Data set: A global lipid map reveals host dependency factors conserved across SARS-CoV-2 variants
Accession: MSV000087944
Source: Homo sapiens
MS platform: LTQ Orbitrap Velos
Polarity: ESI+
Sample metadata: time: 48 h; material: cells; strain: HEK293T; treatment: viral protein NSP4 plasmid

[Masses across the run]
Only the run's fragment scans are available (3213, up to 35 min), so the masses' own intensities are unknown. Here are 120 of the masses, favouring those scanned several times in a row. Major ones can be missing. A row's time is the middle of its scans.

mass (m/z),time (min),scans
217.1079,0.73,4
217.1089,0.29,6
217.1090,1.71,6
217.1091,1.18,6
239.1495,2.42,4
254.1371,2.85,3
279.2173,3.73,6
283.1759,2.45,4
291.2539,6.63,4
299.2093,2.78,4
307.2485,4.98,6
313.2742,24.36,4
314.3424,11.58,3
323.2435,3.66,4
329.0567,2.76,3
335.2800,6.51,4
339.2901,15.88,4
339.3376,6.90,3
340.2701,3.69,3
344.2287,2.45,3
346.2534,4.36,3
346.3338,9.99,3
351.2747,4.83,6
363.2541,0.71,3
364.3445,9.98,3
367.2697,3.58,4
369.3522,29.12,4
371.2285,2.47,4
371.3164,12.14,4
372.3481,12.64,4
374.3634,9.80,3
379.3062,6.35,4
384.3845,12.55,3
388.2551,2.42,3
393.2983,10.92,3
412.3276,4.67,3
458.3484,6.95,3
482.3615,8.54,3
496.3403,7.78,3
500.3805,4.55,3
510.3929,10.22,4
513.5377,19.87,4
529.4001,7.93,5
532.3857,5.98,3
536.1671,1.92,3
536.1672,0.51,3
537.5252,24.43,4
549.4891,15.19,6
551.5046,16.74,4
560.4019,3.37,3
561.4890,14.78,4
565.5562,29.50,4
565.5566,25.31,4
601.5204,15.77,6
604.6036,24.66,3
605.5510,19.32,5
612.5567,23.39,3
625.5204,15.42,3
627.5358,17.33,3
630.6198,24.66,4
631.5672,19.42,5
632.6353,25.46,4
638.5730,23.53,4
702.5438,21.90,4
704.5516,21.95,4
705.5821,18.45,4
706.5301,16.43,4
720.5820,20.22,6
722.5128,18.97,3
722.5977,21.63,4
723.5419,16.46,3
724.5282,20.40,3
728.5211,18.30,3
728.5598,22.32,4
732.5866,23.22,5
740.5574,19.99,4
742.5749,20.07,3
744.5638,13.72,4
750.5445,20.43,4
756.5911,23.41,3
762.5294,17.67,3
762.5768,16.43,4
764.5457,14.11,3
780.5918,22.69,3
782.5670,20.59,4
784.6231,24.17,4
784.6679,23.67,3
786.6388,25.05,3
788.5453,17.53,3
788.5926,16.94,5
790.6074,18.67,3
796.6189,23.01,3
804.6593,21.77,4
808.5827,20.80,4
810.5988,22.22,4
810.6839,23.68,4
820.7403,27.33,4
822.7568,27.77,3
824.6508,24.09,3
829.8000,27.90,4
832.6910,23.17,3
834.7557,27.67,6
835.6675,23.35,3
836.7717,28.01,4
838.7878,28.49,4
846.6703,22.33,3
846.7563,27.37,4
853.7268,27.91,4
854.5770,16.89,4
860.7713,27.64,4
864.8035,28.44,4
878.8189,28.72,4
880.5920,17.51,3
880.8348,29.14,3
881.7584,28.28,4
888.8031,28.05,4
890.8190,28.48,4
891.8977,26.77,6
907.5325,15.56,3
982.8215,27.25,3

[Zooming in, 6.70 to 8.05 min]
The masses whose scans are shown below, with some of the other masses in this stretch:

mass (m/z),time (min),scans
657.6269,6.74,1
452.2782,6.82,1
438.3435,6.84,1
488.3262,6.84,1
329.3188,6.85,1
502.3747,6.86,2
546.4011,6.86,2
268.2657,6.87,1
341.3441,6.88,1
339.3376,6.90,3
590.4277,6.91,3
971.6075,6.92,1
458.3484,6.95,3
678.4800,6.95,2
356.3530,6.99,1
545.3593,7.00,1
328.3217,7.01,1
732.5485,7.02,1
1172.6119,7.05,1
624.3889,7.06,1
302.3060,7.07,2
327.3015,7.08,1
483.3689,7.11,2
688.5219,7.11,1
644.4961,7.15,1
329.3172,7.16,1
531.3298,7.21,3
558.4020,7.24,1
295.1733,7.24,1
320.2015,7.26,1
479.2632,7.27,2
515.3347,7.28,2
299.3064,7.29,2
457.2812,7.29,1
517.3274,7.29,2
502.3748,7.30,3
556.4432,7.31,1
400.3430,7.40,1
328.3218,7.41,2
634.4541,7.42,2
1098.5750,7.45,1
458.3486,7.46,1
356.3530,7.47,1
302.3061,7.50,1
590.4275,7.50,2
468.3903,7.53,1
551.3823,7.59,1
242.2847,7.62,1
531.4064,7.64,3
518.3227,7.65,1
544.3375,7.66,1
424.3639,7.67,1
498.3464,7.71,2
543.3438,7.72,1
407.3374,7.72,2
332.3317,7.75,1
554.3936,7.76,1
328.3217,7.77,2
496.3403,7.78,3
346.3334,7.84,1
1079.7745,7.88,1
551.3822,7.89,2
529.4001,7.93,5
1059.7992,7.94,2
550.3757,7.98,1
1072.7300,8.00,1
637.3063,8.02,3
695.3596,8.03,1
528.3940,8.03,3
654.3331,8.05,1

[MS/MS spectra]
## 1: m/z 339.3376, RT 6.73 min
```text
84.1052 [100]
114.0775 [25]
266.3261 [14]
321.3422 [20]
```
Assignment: Ion formula probably C21H43N2O+. This scan alone may not settle the call. Some main peaks are unassigned, so the spectrum may be mixed.

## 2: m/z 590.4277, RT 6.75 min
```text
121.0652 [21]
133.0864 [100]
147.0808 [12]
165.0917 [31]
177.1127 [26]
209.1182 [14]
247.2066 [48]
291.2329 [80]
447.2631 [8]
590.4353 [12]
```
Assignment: Tentatively CCCCCCCCCc1ccc(OCCOCCOCCOCCOCCOCCOCCOCCO)cc1 or a related isomer (C31H56O9, [M+NH4]+).
Annotated peaks:
- 291.2329 = C19H31O2+
- 247.2066 = C17H27O+
- 209.1182 = C12H17O3+
- 165.0917 = C10H13O2+
- 147.0808 = C10H11O+
- 121.0652 = C8H9O+
Chance of each structure for C31H56O9 [M+NH4]+:
- CCCCCCCCCc1ccc(OCCOCCOCCOCCOCCOCCOCCOCCO)cc1 (0.32)
- CCCCCCC(C)(C)c1ccc(OCCOCCOCCOCCOCCOCCOCCOCCO)cc1 (0.06)
- CCC(C)CCC(CC)c1ccc(OCCOCCOCCOCCOCCOCCOCCOCCO)cc1 (0.04)
- CCCCC(CCCC)c1ccc(OCCOCCOCCOCCOCCOCCOCCOCCO)cc1 (0.04)
- CCCCCC(C)(CC)c1ccc(OCCOCCOCCOCCOCCOCCOCCOCCO)cc1 (0.03)
- none of these (0.51)

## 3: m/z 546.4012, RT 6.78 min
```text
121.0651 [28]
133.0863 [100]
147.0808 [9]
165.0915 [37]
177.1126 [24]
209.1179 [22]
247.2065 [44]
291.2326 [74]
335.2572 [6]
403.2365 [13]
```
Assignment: Tentatively CCCCCCCCCc1ccc(OCCOCCOCCOCCOCCOCCOCCO)cc1 or a related isomer (C29H52O8, [M+NH4]+).
Annotated peaks:
- 291.2326 = C19H31O2+
- 247.2065 = C17H27O+
- 209.1179 = C12H17O3+
- 165.0915 = C10H13O2+
- 147.0808 = C10H11O+
- 121.0651 = C8H9O+
Chance of each structure for C29H52O8 [M+NH4]+:
- CCCCCCCCCc1ccc(OCCOCCOCCOCCOCCOCCOCCO)cc1 (0.21)
- CCCCCCC(C)(C)c1ccc(OCCOCCOCCOCCOCCOCCOCCO)cc1 (0.17)
- none of these (0.62)

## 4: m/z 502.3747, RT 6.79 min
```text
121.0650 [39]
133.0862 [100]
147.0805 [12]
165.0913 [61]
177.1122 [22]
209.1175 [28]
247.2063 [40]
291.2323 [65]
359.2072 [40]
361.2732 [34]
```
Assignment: Tentatively CCCCCCCCCc1ccc(OCCOCCOCCOCCOCCOCCO)cc1 or a related isomer (C27H48O7, [M+NH4]+). Likely class: Benzene and substituted derivatives.
Annotated peaks:
- 359.2072 = C18H31O7+ loss of C9H21N
- 247.2063 = C17H27O+
- 209.1175 = C12H17O3+
- 165.0913 = C10H13O2+
- 147.0805 = C10H11O+
- 121.0650 = C8H9O+
Chance of each structure for C27H48O7 [M+NH4]+:
- CCCCCCCCCc1ccc(OCCOCCOCCOCCOCCOCCO)cc1 (0.37)
- CCCCCCC(C)(C)c1ccc(OCCOCCOCCOCCOCCOCCO)cc1 (0.29)
- CCC(C)CCC(CC)c1ccc(OCCOCCOCCOCCOCCOCCO)cc1 (0.04)
- none of these (0.30)

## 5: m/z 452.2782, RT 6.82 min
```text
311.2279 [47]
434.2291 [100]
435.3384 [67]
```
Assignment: Ion formula C21H43NO7P+; adduct and structure open. This scan alone may not settle the call. Some main peaks are unassigned, so the spectrum may be mixed.

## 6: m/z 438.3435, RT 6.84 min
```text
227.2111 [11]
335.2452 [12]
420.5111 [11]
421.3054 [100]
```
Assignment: Ranked ion formulas (unconfirmed): C22H48NO7+ 0.25.

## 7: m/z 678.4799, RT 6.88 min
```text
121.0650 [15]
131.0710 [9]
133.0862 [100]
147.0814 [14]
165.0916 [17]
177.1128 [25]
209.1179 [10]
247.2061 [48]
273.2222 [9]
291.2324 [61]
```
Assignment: Tentatively CCCCCCCCCc1ccc(OCCOCCOCCOCCOCCOCCOCCOCCOCCOCCO)cc1 or a related isomer (C35H64O11, [M+NH4]+). Likely class: Phenol ethers.
Annotated peaks:
- 291.2324 = C19H31O2+
- 273.2222 = C19H29O+
- 247.2061 = C17H27O+
- 209.1179 = C12H17O3+
- 177.1128 = C8H17O4+
- 165.0916 = C10H13O2+
- 147.0814 = C10H11O+
- 133.0862 = C6H13O3+
- 131.0710 = C6H11O3+
- 121.0650 = C8H9O+
Chance of each structure for C35H64O11 [M+NH4]+:
- CCCCCCCCCc1ccc(OCCOCCOCCOCCOCCOCCOCCOCCOCCOCCO)cc1 (0.34)
- CC(C)CC(C)CC(C)c1ccc(OCCOCCOCCOCCOCCOCCOCCOCCOCCOCCO)cc1 (0.06)
- CCC(C)CCC(CC)c1ccc(OCCOCCOCCOCCOCCOCCOCCOCCOCCOCCO)cc1 (0.06)
- CCCCCCC(C)(C)c1ccc(OCCOCCOCCOCCOCCOCCOCCOCCOCCOCCO)cc1 (0.04)
- CC(C)CCCCCCc1ccc(OCCOCCOCCOCCOCCOCCOCCOCCOCCOCCO)cc1 (0.03)
- none of these (0.47)

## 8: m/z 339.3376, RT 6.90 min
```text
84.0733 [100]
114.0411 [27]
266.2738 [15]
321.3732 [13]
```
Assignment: Ion formula C21H43N2O+; adduct and structure open. This scan alone may not settle the call. Some main peaks are unassigned, so the spectrum may be mixed.

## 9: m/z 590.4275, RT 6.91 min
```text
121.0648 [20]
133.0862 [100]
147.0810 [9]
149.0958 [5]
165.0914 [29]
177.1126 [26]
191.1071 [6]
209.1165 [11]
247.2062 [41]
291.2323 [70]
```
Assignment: Tentatively CCCCCCCCCc1ccc(OCCOCCOCCOCCOCCOCCOCCOCCO)cc1 or a related isomer (C31H56O9, [M+NH4]+).
Annotated peaks:
- 291.2323 = C19H31O2+
- 247.2062 = C17H27O+
- 191.1071 = C12H15O2+
- 165.0914 = C10H13O2+
- 149.0958 = C10H13O+
- 147.0810 = C10H11O+
- 121.0648 = C8H9O+
Chance of each structure for C31H56O9 [M+NH4]+:
- CCCCCCCCCc1ccc(OCCOCCOCCOCCOCCOCCOCCOCCO)cc1 (0.32)
- CCCCCCC(C)(C)c1ccc(OCCOCCOCCOCCOCCOCCOCCOCCO)cc1 (0.06)
- CCC(C)CCC(CC)c1ccc(OCCOCCOCCOCCOCCOCCOCCOCCO)cc1 (0.04)
- CCCCC(CCCC)c1ccc(OCCOCCOCCOCCOCCOCCOCCOCCO)cc1 (0.04)
- CCCCCC(C)(CC)c1ccc(OCCOCCOCCOCCOCCOCCOCCOCCO)cc1 (0.03)
- none of these (0.51)

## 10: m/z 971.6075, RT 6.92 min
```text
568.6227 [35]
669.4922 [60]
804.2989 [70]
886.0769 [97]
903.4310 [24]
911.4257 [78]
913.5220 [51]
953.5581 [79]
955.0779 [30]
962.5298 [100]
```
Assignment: Ion formula probably C50H87N2O16+. This ion alone may not settle the call. Some main peaks are unassigned, so the spectrum may be mixed.

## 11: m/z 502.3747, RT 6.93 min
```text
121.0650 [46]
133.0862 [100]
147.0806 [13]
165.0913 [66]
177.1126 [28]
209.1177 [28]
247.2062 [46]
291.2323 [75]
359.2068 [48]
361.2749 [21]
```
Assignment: Tentatively CCCCCCCCCc1ccc(OCCOCCOCCOCCOCCOCCO)cc1 or a related isomer (C27H48O7, [M+NH4]+). Likely class: Benzene and substituted derivatives.
Annotated peaks:
- 359.2068 = C18H31O7+ loss of C9H21N
- 247.2062 = C17H27O+
- 209.1177 = C12H17O3+
- 165.0913 = C10H13O2+
- 147.0806 = C10H11O+
- 121.0650 = C8H9O+
Chance of each structure for C27H48O7 [M+NH4]+:
- CCCCCCCCCc1ccc(OCCOCCOCCOCCOCCOCCO)cc1 (0.37)
- CCCCCCC(C)(C)c1ccc(OCCOCCOCCOCCOCCOCCO)cc1 (0.29)
- CCC(C)CCC(CC)c1ccc(OCCOCCOCCOCCOCCOCCO)cc1 (0.04)
- none of these (0.30)

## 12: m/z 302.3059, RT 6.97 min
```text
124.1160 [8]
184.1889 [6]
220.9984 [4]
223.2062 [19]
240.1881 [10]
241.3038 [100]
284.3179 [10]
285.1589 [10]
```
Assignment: Ion formula C18H40NO2+; adduct and structure open. Some main peaks are unassigned, so the spectrum may be mixed.

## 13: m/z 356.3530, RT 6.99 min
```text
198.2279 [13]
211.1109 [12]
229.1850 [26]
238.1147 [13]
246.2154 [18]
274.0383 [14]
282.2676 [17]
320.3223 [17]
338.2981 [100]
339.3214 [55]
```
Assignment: Ion formula probably C22H46NO2+. Some main peaks are unassigned, so the spectrum may be mixed.

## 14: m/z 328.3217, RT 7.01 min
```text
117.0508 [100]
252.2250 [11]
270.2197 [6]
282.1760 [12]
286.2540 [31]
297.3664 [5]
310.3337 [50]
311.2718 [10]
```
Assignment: Ion formula probably C20H42NO2+. Some main peaks are unassigned, so the spectrum may be mixed.

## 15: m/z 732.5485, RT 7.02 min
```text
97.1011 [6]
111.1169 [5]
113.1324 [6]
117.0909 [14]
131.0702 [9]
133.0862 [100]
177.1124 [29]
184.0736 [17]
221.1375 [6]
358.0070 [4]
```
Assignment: Tentatively CCCCCCCCCCCCOCCOCCOCCOCCOCCOCCOCCOCCOCCOCCOCCOCCO or a related isomer (C36H74O13, [M+NH4]+). Likely class: Organooxygen compounds.
Annotated peaks:
- 177.1124 = C8H17O4+
- 133.0862 = C6H13O3+
- 131.0702 = C6H11O3+
- 117.0909 = C6H13O2+
- 113.1324 = C8H17+
- 111.1169 = C8H15+
- 97.1011 = C7H13+

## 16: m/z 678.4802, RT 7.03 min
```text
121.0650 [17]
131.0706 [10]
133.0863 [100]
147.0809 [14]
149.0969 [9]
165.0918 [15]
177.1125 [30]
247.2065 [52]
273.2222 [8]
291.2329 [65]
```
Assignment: Tentatively CCCCCCCCCc1ccc(OCCOCCOCCOCCOCCOCCOCCOCCOCCOCCO)cc1 or a related isomer (C35H64O11, [M+NH4]+). Likely class: Phenol ethers.
Annotated peaks:
- 291.2329 = C19H31O2+
- 273.2222 = C19H29O+
- 247.2065 = C17H27O+
- 177.1125 = C8H17O4+
- 165.0918 = C10H13O2+
- 149.0969 = C10H13O+
- 147.0809 = C10H11O+
- 133.0863 = C6H13O3+
- 131.0706 = C6H11O3+
- 121.0650 = C8H9O+
Chance of each structure for C35H64O11 [M+NH4]+:
- CCCCCCCCCc1ccc(OCCOCCOCCOCCOCCOCCOCCOCCOCCOCCO)cc1 (0.34)
- CC(C)CC(C)CC(C)c1ccc(OCCOCCOCCOCCOCCOCCOCCOCCOCCOCCO)cc1 (0.06)
- CCC(C)CCC(CC)c1ccc(OCCOCCOCCOCCOCCOCCOCCOCCOCCOCCO)cc1 (0.06)
- CCCCCCC(C)(C)c1ccc(OCCOCCOCCOCCOCCOCCOCCOCCOCCOCCO)cc1 (0.04)
- CC(C)CCCCCCc1ccc(OCCOCCOCCOCCOCCOCCOCCOCCOCCOCCO)cc1 (0.03)
- none of these (0.47)

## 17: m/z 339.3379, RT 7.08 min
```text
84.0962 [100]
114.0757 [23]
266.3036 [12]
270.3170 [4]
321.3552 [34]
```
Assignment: Ion formula probably C21H43N2O+. This scan alone may not settle the call. Some main peaks are unassigned, so the spectrum may be mixed.

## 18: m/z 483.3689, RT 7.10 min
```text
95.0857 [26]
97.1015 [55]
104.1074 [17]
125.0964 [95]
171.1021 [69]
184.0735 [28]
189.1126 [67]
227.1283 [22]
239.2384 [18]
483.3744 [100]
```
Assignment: Low-mass fragments fit 171.1021 C9H15O3+, 125.0964 C8H13O+, 104.1074 C5H14NO+, 97.1015 C7H13+, 95.0857 C7H11+. Possible markers: 104.1074 (choline).

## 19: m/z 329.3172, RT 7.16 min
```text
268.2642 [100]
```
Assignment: Ion formula C19H41N2O2+; adduct and structure open. This scan alone may not settle the call.
Annotated peaks:
- 268.2642 = C17H34NO+ loss of C2H7NO
Chance of each structure for C19H40N2O2 [M+H]+:
- N,N-dimethyl-3-(tetradecanoylamino)propan-1-amine oxide, CCCCCCCCCCCCCC(=O)NCCC[N+](C)(C)[O-] (0.25)
- N-[2-(2-hydroxyethylamino)ethyl]pentadecanamide, CCCCCCCCCCCCCCC(=O)NCCNCCO (0.03)
- none of these (0.72)

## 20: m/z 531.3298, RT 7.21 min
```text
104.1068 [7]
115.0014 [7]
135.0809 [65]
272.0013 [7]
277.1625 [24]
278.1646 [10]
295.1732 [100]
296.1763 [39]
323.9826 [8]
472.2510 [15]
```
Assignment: Low-mass fragments fit 135.0809 C9H11O+, 104.1068 C5H14NO+.

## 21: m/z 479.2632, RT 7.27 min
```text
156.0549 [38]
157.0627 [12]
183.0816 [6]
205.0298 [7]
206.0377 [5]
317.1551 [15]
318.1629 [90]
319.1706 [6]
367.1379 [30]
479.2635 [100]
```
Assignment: Ion formula probably C25H44NaO3S2+.
Annotated peaks:
- 479.2635 = precursor
- 367.1379 = C17H28NaO3S2+ loss of C8H16
- 319.1706 = C17H28NaO2S+ loss of C8H16OS
- 318.1629 = C17H27NaO2S+•
- 317.1551 = C17H26NaO2S+ loss of C8H18OS
- 157.0627 = C9H10NaO+

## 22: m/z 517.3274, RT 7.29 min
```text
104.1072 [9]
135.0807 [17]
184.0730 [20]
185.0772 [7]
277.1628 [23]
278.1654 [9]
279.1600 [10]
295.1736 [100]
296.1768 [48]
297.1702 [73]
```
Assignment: Low-mass fragments fit 135.0807 C9H11O+, 104.1072 C5H14NO+.

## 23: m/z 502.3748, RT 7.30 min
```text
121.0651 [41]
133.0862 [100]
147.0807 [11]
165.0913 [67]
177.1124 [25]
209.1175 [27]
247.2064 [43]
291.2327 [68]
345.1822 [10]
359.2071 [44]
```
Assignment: Tentatively CCCCCCCCCc1ccc(OCCOCCOCCOCCOCCOCCO)cc1 or a related isomer (C27H48O7, [M+NH4]+). Likely class: Benzene and substituted derivatives.
Annotated peaks:
- 359.2071 = C18H31O7+ loss of C9H21N
- 247.2064 = C17H27O+
- 209.1175 = C12H17O3+
- 165.0913 = C10H13O2+
- 147.0807 = C10H11O+
- 121.0651 = C8H9O+
Chance of each structure for C27H48O7 [M+NH4]+:
- CCCCCCCCCc1ccc(OCCOCCOCCOCCOCCOCCO)cc1 (0.37)
- CCCCCCC(C)(C)c1ccc(OCCOCCOCCOCCOCCOCCO)cc1 (0.29)
- CCC(C)CCC(CC)c1ccc(OCCOCCOCCOCCOCCOCCO)cc1 (0.04)
- none of these (0.30)

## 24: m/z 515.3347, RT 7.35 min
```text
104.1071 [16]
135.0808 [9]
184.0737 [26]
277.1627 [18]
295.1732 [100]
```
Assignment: Low-mass fragments fit 135.0808 C9H11O+, 104.1071 C5H14NO+. Possible markers: 104.1071 (choline).

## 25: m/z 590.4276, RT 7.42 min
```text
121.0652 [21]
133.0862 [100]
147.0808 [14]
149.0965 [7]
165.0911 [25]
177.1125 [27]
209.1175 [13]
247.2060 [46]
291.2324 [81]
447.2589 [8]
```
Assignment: Tentatively CCCCCCCCCc1ccc(OCCOCCOCCOCCOCCOCCOCCOCCO)cc1 or a related isomer (C31H56O9, [M+NH4]+).
Annotated peaks:
- 447.2589 = C22H39O9+ loss of C9H21N
- 291.2324 = C19H31O2+
- 247.2060 = C17H27O+
- 209.1175 = C12H17O3+
- 165.0911 = C10H13O2+
- 149.0965 = C10H13O+
- 147.0808 = C10H11O+
- 121.0652 = C8H9O+
Chance of each structure for C31H56O9 [M+NH4]+:
- CCCCCCCCCc1ccc(OCCOCCOCCOCCOCCOCCOCCOCCO)cc1 (0.29)
- CCC(C)CCC(CC)c1ccc(OCCOCCOCCOCCOCCOCCOCCOCCO)cc1 (0.04)
- CCCCCCC(C)(C)c1ccc(OCCOCCOCCOCCOCCOCCOCCOCCO)cc1 (0.04)
- CCCCC(CCCC)c1ccc(OCCOCCOCCOCCOCCOCCOCCOCCO)cc1 (0.03)
- none of these (0.60)

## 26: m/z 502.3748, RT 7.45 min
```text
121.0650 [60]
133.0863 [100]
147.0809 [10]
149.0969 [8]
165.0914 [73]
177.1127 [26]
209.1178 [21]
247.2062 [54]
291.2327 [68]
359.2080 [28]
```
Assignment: Tentatively CCCCCCCCCc1ccc(OCCOCCOCCOCCOCCOCCO)cc1 or a related isomer (C27H48O7, [M+NH4]+). Likely class: Benzene and substituted derivatives.
Annotated peaks:
- 359.2080 = C18H31O7+ loss of C9H21N
- 247.2062 = C17H27O+
- 209.1178 = C12H17O3+
- 165.0914 = C10H13O2+
- 149.0969 = C10H13O+
- 147.0809 = C10H11O+
- 121.0650 = C8H9O+
Chance of each structure for C27H48O7 [M+NH4]+:
- CCCCCCCCCc1ccc(OCCOCCOCCOCCOCCOCCO)cc1 (0.37)
- CCCCCCC(C)(C)c1ccc(OCCOCCOCCOCCOCCOCCO)cc1 (0.29)
- CCC(C)CCC(CC)c1ccc(OCCOCCOCCOCCOCCOCCO)cc1 (0.04)
- none of these (0.30)

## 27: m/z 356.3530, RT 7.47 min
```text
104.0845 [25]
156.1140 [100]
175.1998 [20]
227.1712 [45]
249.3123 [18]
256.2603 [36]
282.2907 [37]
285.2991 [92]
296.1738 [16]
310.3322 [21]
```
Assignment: Ion formula probably C22H46NO2+. Some main peaks are unassigned, so the spectrum may be mixed.

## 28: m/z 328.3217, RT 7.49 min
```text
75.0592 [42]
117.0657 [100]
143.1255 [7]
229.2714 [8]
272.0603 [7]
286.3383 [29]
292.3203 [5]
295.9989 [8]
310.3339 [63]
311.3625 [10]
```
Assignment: Ion formula probably C20H42NO2+. Some main peaks are unassigned, so the spectrum may be mixed.

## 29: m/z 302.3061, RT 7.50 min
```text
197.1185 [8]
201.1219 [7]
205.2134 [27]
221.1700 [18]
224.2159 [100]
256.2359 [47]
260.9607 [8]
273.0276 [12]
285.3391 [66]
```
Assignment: Ion formula probably C18H40NO2+. Some main peaks are unassigned, so the spectrum may be mixed.

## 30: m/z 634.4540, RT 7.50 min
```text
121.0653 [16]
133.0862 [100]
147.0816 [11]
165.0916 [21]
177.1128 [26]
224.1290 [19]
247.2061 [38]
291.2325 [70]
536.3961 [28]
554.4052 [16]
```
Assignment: Ion formula C33H64NO10+; adduct and structure open. Likely class: Phenol ethers.
Annotated peaks:
- 554.4052 = C31H56NO7+
- 536.3961 = C31H54NO6+
- 291.2325 = C19H31O2+
- 247.2061 = C17H27O+
- 224.1290 = C12H18NO3+
- 177.1128 = C8H17O4+
- 165.0916 = C10H13O2+
- 147.0816 = C10H11O+
- 133.0862 = C6H13O3+
- 121.0653 = C8H9O+

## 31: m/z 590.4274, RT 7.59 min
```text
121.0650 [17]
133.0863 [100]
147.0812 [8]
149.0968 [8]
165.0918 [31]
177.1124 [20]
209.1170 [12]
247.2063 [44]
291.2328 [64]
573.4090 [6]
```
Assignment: Tentatively CCCCCCCCCc1ccc(OCCOCCOCCOCCOCCOCCOCCOCCO)cc1 or a related isomer (C31H56O9, [M+NH4]+).
Annotated peaks:
- 291.2328 = C19H31O2+
- 247.2063 = C17H27O+
- 209.1170 = C12H17O3+
- 165.0918 = C10H13O2+
- 149.0968 = C10H13O+
- 147.0812 = C10H11O+
- 121.0650 = C8H9O+
Chance of each structure for C31H56O9 [M+NH4]+:
- CCCCCCCCCc1ccc(OCCOCCOCCOCCOCCOCCOCCOCCO)cc1 (0.29)
- CCC(C)CCC(CC)c1ccc(OCCOCCOCCOCCOCCOCCOCCOCCO)cc1 (0.04)
- CCCCCCC(C)(C)c1ccc(OCCOCCOCCOCCOCCOCCOCCOCCO)cc1 (0.04)
- CCCCC(CCCC)c1ccc(OCCOCCOCCOCCOCCOCCOCCOCCO)cc1 (0.03)
- none of these (0.60)

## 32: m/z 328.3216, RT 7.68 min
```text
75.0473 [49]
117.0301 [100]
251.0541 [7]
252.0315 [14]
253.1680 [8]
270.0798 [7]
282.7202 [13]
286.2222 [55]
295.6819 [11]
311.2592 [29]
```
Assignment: Ion formula probably C20H42NO2+. Some main peaks are unassigned, so the spectrum may be mixed.

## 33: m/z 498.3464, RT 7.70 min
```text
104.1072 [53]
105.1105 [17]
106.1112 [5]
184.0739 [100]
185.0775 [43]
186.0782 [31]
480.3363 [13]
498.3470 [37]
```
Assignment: Ion formula probably C24H51NO7P+. What was isolated is the M+2 isotope of that ion.

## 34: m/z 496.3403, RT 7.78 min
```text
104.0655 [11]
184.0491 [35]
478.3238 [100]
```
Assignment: Ion formula probably C24H51NO7P+.

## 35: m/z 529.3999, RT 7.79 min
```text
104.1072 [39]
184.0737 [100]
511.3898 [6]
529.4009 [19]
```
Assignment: Ranked ion formulas (unconfirmed): C32H53N2O4+ 0.77; C25H58N2O7P+ 0.20. Under C32H53N2O4+: peaks explained: 511.3898 C32H51N2O3+, 104.1072 C5H14NO+.

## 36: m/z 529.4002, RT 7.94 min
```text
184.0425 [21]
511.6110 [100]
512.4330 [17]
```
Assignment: Ion formula C32H53N2O4+; adduct and structure open. This scan alone may not settle the call. Some main peaks are unassigned, so the spectrum may be mixed.

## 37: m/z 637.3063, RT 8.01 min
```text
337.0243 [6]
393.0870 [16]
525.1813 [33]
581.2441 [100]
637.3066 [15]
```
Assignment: Mass differences fit C4H8 to 581.2441. Ranked ion formulas (unconfirmed): C28H46N4NaO11+ 0.34.

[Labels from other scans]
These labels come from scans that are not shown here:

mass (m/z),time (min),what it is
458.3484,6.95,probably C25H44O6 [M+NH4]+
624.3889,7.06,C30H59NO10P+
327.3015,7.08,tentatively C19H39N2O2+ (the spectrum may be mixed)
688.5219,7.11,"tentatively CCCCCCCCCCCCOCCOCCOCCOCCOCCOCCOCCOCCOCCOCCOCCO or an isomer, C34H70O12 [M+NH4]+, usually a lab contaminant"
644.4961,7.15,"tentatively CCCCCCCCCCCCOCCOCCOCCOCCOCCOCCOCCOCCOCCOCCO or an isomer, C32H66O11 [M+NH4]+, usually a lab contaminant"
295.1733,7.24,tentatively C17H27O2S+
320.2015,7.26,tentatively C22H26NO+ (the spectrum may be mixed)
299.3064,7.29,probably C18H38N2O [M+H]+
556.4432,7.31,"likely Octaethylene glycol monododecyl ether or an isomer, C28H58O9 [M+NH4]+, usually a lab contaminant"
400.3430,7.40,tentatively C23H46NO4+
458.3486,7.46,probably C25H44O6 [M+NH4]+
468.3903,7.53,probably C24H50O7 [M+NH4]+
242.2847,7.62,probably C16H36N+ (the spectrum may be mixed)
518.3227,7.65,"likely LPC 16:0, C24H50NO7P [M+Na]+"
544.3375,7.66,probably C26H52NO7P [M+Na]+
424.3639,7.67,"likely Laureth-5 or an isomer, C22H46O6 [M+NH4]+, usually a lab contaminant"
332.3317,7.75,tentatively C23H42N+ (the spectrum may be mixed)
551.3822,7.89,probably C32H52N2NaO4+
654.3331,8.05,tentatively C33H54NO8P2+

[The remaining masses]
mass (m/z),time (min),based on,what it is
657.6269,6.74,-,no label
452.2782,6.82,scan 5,probably C21H43NO7P+ (the spectrum may be mixed)
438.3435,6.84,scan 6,no label
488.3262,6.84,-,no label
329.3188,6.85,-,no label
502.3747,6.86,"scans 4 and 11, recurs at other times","tentatively CCCCCCCCCc1ccc(OCCOCCOCCOCCOCCOCCO)cc1 or an isomer, C27H48O7 [M+NH4]+, usually a lab contaminant (perhaps background, or a peak's tail)"
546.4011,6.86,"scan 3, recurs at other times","tentatively CCCCCCCCCc1ccc(OCCOCCOCCOCCOCCOCCOCCO)cc1 or an isomer, C29H52O8 [M+NH4]+, usually a lab contaminant (perhaps background, or a peak's tail)"
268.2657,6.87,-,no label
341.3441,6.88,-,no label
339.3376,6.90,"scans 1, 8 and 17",tentatively C21H43N2O+ (the spectrum may be mixed)
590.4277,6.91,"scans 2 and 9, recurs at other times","tentatively CCCCCCCCCc1ccc(OCCOCCOCCOCCOCCOCCOCCOCCO)cc1 or an isomer, C31H56O9 [M+NH4]+, usually a lab contaminant (perhaps background, or a peak's tail)"
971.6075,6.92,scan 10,tentatively C50H87N2O16+ (the spectrum may be mixed)
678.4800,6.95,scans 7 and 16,"tentatively CCCCCCCCCc1ccc(OCCOCCOCCOCCOCCOCCOCCOCCOCCOCCO)cc1 or an isomer, C35H64O11 [M+NH4]+, usually a lab contaminant"
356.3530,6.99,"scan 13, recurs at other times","tentatively C22H46NO2+ (the spectrum may be mixed) (perhaps background, or a peak's tail)"
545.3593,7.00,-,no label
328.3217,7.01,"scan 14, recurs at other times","tentatively C20H42NO2+ (the spectrum may be mixed) (perhaps background, or a peak's tail)"
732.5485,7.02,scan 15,"tentatively CCCCCCCCCCCCOCCOCCOCCOCCOCCOCCOCCOCCOCCOCCOCCOCCO or an isomer, C36H74O13 [M+NH4]+, usually a lab contaminant"
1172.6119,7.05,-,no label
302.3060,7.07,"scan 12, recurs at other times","probably C18H40NO2+ (the spectrum may be mixed) (perhaps background, or a peak's tail)"
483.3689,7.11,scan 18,no label
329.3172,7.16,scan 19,probably C19H41N2O2+
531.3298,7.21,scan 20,no label
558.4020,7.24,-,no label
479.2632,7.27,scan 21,tentatively C25H44NaO3S2+
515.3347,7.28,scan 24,no label
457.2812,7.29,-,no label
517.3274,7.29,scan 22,no label
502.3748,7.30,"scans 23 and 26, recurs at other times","tentatively CCCCCCCCCc1ccc(OCCOCCOCCOCCOCCOCCO)cc1 or an isomer, C27H48O7 [M+NH4]+, usually a lab contaminant (perhaps background, or a peak's tail)"
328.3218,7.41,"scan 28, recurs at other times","tentatively C20H42NO2+ (the spectrum may be mixed) (perhaps background, or a peak's tail)"
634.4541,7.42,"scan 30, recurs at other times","C33H64NO10+ (perhaps background, or a peak's tail)"
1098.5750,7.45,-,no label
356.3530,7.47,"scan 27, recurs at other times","tentatively C22H46NO2+ (the spectrum may be mixed) (perhaps background, or a peak's tail)"
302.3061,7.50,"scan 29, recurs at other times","tentatively C18H40NO2+ (the spectrum may be mixed) (perhaps background, or a peak's tail)"
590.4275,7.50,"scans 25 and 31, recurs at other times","tentatively CCCCCCCCCc1ccc(OCCOCCOCCOCCOCCOCCOCCOCCO)cc1 or an isomer, C31H56O9 [M+NH4]+, usually a lab contaminant (perhaps background, or a peak's tail)"
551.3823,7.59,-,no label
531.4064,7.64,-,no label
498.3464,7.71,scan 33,perhaps an isotope peak of C24H51NO7P+
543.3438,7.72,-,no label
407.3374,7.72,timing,"probably [M+H]+ of the molecule that gives 424.3639 (likely Laureth-5 or an isomer), usually a lab contaminant"
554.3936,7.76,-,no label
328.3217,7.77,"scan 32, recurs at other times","tentatively C20H42NO2+ (the spectrum may be mixed) (perhaps background, or a peak's tail)"
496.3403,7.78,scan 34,tentatively C24H51NO7P+
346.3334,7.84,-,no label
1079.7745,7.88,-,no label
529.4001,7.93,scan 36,probably C32H53N2O4+ (the spectrum may be mixed)
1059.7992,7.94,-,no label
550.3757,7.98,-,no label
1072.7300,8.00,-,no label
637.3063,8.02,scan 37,no label
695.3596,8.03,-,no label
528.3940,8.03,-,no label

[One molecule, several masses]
- At 7.67 min, 2 masses probably come from one molecule, likely Laureth-5 or an isomer (C22H46O6), usually a lab contaminant: 424.3639 [M+NH4]+ and 407.3374 [M+H]+.